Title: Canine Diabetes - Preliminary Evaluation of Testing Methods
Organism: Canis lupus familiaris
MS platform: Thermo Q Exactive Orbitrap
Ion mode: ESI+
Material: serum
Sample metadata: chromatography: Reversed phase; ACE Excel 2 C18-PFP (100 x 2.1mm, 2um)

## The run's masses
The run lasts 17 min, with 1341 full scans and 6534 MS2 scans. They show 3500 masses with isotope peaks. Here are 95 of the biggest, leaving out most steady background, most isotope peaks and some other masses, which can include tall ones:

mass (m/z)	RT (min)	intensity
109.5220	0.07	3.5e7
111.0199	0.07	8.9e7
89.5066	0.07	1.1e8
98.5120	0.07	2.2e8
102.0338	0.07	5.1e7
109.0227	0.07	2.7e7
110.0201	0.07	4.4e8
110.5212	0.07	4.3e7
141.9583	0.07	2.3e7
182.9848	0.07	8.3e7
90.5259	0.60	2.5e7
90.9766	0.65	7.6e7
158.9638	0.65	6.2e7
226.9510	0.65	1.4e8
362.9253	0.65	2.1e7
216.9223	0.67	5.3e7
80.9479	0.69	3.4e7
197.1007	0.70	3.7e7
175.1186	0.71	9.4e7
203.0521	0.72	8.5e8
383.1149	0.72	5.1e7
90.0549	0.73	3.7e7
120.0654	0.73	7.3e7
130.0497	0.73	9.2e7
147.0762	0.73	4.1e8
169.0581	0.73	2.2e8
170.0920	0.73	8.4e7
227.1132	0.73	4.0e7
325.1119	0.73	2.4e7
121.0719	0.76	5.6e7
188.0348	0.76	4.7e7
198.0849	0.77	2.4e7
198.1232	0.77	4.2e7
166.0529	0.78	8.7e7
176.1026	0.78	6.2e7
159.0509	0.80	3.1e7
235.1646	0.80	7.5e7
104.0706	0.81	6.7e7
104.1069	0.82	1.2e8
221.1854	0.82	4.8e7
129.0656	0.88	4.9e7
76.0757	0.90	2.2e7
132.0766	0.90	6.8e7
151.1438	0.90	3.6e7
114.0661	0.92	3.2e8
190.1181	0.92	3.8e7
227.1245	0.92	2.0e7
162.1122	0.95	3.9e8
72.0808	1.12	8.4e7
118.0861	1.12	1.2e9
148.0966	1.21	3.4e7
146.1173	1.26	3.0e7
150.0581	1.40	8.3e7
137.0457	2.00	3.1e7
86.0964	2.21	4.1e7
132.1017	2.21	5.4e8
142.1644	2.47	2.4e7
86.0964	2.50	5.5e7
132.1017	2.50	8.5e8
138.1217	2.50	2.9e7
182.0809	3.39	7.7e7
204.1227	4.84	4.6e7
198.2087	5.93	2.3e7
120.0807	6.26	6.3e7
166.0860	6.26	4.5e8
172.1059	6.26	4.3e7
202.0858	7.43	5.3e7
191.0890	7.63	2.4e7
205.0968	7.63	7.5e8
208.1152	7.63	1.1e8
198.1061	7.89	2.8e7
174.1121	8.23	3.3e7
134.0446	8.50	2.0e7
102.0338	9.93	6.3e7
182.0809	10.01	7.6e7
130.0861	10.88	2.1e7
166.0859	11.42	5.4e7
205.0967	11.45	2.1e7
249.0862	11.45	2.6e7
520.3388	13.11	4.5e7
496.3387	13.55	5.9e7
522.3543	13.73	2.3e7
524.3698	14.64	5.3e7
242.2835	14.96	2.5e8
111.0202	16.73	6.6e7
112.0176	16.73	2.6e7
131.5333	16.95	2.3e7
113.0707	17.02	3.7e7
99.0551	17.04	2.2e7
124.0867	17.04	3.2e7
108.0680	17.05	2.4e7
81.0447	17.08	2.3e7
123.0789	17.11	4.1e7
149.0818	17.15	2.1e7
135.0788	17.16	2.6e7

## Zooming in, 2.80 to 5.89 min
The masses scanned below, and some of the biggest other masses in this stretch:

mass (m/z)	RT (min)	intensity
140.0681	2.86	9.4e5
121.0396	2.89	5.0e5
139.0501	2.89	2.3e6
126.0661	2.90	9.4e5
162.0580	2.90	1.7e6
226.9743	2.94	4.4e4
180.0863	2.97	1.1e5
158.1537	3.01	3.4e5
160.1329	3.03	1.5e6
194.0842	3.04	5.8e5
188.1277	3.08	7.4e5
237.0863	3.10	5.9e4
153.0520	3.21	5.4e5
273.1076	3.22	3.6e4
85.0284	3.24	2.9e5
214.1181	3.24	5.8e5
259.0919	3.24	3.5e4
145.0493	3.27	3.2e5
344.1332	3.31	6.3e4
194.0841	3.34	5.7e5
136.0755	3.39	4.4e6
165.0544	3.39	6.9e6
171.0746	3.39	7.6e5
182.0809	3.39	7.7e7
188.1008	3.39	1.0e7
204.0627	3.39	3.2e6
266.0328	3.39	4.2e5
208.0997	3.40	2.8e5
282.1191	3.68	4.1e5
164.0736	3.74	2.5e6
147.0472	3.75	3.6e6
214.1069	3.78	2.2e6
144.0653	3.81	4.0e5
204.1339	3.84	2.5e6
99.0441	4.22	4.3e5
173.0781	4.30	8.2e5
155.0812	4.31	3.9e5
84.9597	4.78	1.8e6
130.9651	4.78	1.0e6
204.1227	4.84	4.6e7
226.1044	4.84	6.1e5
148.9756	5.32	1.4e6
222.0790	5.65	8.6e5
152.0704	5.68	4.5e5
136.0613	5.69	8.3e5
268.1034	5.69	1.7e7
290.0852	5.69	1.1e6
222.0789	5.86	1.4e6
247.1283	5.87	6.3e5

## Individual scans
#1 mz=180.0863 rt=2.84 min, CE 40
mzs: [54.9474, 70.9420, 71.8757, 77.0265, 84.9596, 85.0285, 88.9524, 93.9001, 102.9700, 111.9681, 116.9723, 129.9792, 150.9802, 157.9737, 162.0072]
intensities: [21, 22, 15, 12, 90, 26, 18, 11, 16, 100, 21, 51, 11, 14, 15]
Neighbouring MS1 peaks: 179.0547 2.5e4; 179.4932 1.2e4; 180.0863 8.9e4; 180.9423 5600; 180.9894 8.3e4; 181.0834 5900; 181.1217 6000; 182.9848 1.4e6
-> Reads as inorganic or metal-containing ion.

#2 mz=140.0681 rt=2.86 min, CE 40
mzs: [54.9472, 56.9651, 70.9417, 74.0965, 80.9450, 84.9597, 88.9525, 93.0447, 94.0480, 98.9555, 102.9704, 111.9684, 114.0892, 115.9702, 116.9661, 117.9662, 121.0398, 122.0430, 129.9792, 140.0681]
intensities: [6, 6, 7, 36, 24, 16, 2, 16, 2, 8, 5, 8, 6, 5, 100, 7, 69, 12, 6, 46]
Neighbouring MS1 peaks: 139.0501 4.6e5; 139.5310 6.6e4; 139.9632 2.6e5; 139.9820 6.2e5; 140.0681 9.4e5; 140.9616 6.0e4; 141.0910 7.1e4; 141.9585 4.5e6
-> Reads as inorganic or metal-containing ion. This scan alone may not settle the call. The spectrum may be mixed.

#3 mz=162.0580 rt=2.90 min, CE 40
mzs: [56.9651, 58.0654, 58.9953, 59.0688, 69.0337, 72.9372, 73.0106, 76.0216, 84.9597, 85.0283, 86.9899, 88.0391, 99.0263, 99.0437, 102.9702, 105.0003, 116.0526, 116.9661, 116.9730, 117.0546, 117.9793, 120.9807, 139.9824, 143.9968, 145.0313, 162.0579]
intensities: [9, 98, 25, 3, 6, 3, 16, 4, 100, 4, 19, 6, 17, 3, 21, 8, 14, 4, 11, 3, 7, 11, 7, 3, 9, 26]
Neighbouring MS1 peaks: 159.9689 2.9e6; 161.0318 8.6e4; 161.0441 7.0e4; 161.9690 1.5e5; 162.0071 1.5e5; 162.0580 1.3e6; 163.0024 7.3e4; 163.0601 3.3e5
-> Losses from the precursor: CH2O2 to 116.0526. No formula scored well. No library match.

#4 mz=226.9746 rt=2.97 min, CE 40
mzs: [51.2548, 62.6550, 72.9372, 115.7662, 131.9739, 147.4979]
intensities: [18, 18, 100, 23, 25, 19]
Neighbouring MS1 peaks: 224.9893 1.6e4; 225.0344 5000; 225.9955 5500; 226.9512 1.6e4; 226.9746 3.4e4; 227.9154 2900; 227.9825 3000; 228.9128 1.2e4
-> Reads as inorganic or metal-containing ion. This scan alone may not settle the call.

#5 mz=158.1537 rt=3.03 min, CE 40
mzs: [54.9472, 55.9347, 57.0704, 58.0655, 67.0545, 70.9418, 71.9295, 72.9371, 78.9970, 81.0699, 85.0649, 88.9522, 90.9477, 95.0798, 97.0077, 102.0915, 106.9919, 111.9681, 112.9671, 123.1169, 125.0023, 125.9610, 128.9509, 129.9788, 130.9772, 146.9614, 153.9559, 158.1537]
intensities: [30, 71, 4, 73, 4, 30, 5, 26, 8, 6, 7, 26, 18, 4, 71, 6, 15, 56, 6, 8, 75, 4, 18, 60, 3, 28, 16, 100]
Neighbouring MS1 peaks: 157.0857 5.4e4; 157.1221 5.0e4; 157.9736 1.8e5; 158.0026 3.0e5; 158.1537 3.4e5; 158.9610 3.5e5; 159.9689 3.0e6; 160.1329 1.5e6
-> Tentative composition C9H20NO+. Much of the strong signal is not assigned to this ion. The spectrum may be mixed.

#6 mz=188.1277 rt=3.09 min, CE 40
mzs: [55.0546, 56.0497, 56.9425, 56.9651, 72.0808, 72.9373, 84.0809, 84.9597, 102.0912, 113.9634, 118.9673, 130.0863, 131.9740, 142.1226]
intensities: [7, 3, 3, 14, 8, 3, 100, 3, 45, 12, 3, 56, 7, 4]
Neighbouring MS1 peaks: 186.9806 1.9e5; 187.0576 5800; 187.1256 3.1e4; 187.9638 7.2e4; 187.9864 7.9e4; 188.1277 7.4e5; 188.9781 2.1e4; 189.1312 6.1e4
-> C9H18NO3+; most likely C9H17NO3 as [M+H]+. No structure assigned. Likely class: Carboxylic acids and derivatives.
Peak assignments: m/z 55.0546 C4H7+ (loss of C5H11NO3); m/z 72.0808 C4H10N+ (loss of C5H8O3); m/z 84.0809 C5H10N+ (loss of C4H8O3); m/z 102.0912 C5H12NO+ (loss of C4H6O2); m/z 130.0863 C6H12NO2+ (loss of C3H6O)
Structure candidates for C9H17NO3 [M+H]+, most likely first: CCC(NC(C)CC(C)=O)C(=O)O (in silico): 20%; CC(=O)CC(C)NC(C)(C)C(=O)O: 12%; 3-methyl-2-(3-oxobutylamino)butanoic acid, CC(=O)CCNC(C(=O)O)C(C)C: 3%; none of these: 65%

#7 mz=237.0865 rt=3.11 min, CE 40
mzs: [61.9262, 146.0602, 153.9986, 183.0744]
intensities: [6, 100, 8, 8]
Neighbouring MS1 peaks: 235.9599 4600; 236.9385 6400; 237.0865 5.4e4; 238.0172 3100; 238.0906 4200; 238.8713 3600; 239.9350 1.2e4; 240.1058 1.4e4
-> The ion is C11H13N2O4+.
Peak assignments: m/z 146.0602 C9H8NO+ (loss of C2H5NO3)
Structure candidates for C11H12N2O4 [M+H]+, most likely first: Formylkynurenine, NC(CC(=O)c1ccccc1NC=O)C(=O)O: 27%; none of these: 73%

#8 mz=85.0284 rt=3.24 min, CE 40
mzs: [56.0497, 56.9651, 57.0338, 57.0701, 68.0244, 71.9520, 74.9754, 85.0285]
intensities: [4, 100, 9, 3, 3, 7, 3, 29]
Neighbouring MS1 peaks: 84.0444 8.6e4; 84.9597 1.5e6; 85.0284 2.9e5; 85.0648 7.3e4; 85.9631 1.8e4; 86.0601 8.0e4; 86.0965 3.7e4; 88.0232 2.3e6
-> Tentative composition C4H5O2+. The call may need more than this one scan. Much of the strong signal is not assigned to this ion. The spectrum may be mixed.

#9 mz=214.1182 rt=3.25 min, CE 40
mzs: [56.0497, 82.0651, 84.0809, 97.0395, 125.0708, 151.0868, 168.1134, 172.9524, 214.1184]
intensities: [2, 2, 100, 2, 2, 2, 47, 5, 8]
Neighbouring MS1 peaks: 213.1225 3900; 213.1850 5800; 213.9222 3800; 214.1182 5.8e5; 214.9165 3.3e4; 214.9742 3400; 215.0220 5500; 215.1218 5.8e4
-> C9H16N3O3+; most likely C9H15N3O3 as [M+H]+. No structure assigned. Likely class: Carboxylic acids and derivatives.
Peak assignments: m/z 84.0809 C5H10N+ (loss of C4H6N2O3); m/z 168.1134 C8H14N3O+ (loss of CH2O2); m/z 214.1184 C9H16N3O3+ precursor
Structure candidates for C9H15N3O3 [M+H]+, most likely first: NC(CCCCn1cc[nH]c1=O)C(=O)O (in silico): 11%; none of these: 89%

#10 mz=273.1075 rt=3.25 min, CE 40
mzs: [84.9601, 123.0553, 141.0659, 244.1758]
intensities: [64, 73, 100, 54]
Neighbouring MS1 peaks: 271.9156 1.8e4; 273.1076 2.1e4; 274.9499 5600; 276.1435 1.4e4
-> The ion is C11H17N2O6+.
Peak assignments: m/z 123.0553 C6H7N2O+ (loss of C5H10O5); m/z 141.0659 C6H9N2O2+ (loss of C5H8O4)
Structure candidates for C11H16N2O6 [M+H]+, most likely first: CCc1cn(C2OC(CO)C(O)C2O)c(=O)[nH]c1=O: 35%; Cc1c(C)n(C2OC(CO)C(O)C2O)c(=O)[nH]c1=O: 5%; CCc1cn(C2OC(CO)C(O)C2O)c(=O)c[n+]1[O-]: 4%; none of these: 56%

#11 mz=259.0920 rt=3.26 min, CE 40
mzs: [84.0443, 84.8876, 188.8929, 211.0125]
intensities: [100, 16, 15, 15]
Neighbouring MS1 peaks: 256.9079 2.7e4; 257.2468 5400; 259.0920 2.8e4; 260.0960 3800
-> The ion is C10H15N2O6+. Likely class: Carboxylic acids and derivatives.
Peak assignments: m/z 84.0443 C4H6NO+ (loss of C6H9NO5)
Structure candidates, most likely first: PyroGlu-Glu, O=C(O)CCC(NC(=O)C1CCC(=O)N1)C(=O)O as [M+H]+: 24%; .gamma.-Glutamyl-L-glutamic Acid, NC(CCC(=O)NC(CCC(=O)O)C(=O)O)C(=O)O as [M+H-H2O]+: 5%; none of these: 71%

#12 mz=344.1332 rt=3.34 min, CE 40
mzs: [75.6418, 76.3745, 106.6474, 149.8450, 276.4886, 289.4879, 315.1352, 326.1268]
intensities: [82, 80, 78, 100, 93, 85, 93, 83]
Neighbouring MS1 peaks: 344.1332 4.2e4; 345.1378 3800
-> The ion is C15H22NO8+. This scan alone may not settle the call. Much of the strong signal is not assigned to this ion.

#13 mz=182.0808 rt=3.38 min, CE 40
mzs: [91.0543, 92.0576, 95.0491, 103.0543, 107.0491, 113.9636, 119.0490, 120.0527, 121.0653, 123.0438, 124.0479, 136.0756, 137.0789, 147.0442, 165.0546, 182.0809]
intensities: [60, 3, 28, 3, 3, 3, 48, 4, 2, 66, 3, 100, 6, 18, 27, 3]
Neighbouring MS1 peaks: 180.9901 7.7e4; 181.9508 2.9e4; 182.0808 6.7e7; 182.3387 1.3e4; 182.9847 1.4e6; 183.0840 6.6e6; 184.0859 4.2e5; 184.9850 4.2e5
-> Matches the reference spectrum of Tyrosine. Formula C9H11NO3, ion [M+H]+, structure c1cc(O)ccc1CC(N)C(=O)O. Stereochemistry is not determined. Class: Organic acids and derivatives > Carboxylic acids and derivatives.
Peak assignments: m/z 91.0543 C7H7+ (loss of C2H5NO3); m/z 95.0491 C6H7O+ (loss of C3H5NO2); m/z 103.0543 C8H7+ (loss of CH5NO3); m/z 107.0491 C7H7O+ (loss of C2H5NO2); m/z 119.0490 C8H7O+ (loss of CH5NO2); m/z 121.0653 C8H9O+ (loss of CH3NO2); m/z 123.0438 C7H7O2+ (loss of C2H5NO); m/z 136.0756 C8H10NO+ (loss of CH2O2); m/z 147.0442 C9H7O2+ (loss of H2O + NH3); m/z 165.0546 C9H9O3+ (loss of NH3); m/z 182.0809 C9H12NO3+ precursor

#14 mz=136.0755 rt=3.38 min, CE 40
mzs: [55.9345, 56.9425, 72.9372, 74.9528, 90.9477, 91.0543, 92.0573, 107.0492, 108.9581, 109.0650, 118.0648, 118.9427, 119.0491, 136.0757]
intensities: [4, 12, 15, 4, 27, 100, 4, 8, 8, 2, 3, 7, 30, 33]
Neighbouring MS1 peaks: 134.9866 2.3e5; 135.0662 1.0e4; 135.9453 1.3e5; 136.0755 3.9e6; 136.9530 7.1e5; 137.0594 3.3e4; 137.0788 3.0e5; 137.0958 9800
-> Comes out with scan 13, which has this ion among its fragments, so it may be a piece broken off in the ion source. Without that clue: The ion is C8H10NO+. Possibly formed in the source.
Peak assignments: m/z 91.0543 C7H7+ (loss of CH3NO); m/z 107.0492 C7H7O+ (loss of CH3N); m/z 119.0491 C8H7O+ (loss of NH3); m/z 136.0757 C8H10NO+ precursor

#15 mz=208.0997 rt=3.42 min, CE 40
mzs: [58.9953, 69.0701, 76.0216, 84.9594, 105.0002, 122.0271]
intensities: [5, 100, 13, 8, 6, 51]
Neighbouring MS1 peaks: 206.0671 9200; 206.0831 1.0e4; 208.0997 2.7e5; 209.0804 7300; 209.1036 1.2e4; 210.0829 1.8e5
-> The ion is C8H18NO3S+. Likely class: Carboxylic acids and derivatives.
Peak assignments: m/z 58.9953 C2H3S+ (loss of C6H15NO3); m/z 69.0701 C5H9+ (loss of C3H9NO3S); m/z 76.0216 C2H6NS+ (loss of C6H12O3); m/z 105.0002 C3H5O2S+ (loss of C5H13NO); m/z 122.0271 C3H8NO2S+ (loss of C5H10O)

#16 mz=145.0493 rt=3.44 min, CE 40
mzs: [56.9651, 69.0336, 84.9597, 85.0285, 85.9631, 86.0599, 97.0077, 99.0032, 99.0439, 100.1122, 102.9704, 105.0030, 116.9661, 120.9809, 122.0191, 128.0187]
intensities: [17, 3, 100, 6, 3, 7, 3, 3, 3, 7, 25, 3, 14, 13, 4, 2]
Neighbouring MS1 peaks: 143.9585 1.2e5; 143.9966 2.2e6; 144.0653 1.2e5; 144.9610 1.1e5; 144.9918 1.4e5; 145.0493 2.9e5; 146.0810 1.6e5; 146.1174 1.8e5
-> Tentative composition C6H9O4+. Much of the strong signal is not assigned to this ion. The spectrum may be mixed.

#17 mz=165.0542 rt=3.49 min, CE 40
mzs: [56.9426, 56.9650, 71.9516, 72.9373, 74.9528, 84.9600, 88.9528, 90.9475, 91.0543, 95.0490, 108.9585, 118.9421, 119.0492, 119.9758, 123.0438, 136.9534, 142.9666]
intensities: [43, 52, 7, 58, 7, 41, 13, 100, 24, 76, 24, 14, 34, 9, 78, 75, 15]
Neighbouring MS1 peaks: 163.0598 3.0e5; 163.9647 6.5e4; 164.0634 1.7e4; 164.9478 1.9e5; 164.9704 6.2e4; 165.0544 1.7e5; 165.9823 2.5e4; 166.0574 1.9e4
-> Elutes with scan 13, and the two masses fit one molecule, C9H11NO3, as [M+H]+ there and [M+H-NH3]+ here. The ion is then C9H9O3+.

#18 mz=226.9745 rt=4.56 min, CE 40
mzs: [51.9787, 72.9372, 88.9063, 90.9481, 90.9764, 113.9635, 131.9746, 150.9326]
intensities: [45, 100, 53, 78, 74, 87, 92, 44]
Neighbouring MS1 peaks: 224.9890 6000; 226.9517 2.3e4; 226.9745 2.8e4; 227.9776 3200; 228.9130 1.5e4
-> Reads as inorganic or metal-containing ion.

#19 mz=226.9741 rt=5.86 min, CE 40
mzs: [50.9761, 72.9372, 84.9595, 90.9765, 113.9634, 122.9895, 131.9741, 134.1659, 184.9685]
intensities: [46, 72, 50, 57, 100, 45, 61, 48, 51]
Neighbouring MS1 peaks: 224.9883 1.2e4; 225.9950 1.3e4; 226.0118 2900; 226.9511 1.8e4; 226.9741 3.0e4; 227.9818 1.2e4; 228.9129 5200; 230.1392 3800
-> Reads as inorganic or metal-containing ion.

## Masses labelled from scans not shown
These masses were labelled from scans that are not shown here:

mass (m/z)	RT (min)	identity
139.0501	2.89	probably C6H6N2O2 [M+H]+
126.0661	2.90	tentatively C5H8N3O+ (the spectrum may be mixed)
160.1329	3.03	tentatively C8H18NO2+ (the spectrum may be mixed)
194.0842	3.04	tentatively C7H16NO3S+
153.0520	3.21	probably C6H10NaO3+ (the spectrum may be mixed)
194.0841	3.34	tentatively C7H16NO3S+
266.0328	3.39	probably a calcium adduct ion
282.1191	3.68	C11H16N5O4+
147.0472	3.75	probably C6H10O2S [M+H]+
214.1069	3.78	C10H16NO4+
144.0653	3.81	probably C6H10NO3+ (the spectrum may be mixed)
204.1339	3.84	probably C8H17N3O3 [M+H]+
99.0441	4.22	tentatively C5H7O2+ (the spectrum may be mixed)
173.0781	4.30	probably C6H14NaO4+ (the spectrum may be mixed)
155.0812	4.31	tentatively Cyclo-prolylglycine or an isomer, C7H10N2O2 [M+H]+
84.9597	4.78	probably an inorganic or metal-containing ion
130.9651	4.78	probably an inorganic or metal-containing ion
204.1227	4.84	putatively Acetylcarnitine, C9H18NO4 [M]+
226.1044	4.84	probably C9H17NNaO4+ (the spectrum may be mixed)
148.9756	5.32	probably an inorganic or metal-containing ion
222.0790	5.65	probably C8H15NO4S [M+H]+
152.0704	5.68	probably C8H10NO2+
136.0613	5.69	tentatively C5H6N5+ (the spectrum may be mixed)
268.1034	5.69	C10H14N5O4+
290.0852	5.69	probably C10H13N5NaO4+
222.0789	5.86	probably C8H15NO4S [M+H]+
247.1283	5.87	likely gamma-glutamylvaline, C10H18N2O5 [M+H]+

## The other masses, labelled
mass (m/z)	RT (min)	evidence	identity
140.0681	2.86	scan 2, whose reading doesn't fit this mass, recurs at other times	unknown (perhaps background, or a peak's tail)
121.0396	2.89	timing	probably [M+H-H2O]+ of the molecule that gives 139.0501 (C6H6N2O2)
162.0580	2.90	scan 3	unknown
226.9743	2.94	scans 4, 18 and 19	probably an inorganic or metal-containing ion
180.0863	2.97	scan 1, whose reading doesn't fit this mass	unknown
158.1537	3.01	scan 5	tentatively C9H20NO+ (the spectrum may be mixed)
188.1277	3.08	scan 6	probably C9H17NO3 [M+H]+
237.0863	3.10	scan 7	C11H13N2O4+
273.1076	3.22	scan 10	C11H17N2O6+
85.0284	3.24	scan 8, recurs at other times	tentatively C4H5O2+ (the spectrum may be mixed) (perhaps background, or a peak's tail)
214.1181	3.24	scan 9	probably C9H15N3O3 [M+H]+
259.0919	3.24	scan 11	C10H15N2O6+
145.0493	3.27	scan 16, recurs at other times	tentatively C6H9O4+ (the spectrum may be mixed) (perhaps background, or a peak's tail)
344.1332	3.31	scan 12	probably C15H22NO8+ (the spectrum may be mixed)
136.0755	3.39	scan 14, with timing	C8H10NO+, probably an in-source fragment of the molecule that gives 182.0809 (putatively Tyrosine)
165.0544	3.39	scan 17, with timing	probably [M+H-NH3]+ of the molecule that gives 182.0809 (putatively Tyrosine)
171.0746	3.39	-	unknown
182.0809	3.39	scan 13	putatively Tyrosine, C9H11NO3 [M+H]+
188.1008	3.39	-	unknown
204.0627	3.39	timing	probably [M+Na]+ of the molecule that gives 182.0809 (putatively Tyrosine)
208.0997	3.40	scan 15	C8H18NO3S+
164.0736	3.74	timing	probably [M+NH4]+ of the molecule that gives 147.0472 (C6H10O2S)

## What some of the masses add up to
- At 2.89 min, 2 masses probably come from one molecule, C6H6N2O2: 139.0501 [M+H]+ and 121.0396 [M+H-H2O]+.
- At 3.39 min, 4 masses probably come from one molecule, putatively Tyrosine (C9H11NO3): 182.0809 [M+H]+, 204.0627 [M+Na]+, 165.0544 [M+H-NH3]+ and 136.0755 fragment.
- At 3.75 min, 2 masses probably come from one molecule, C6H10O2S: 147.0472 [M+H]+ and 164.0736 [M+NH4]+.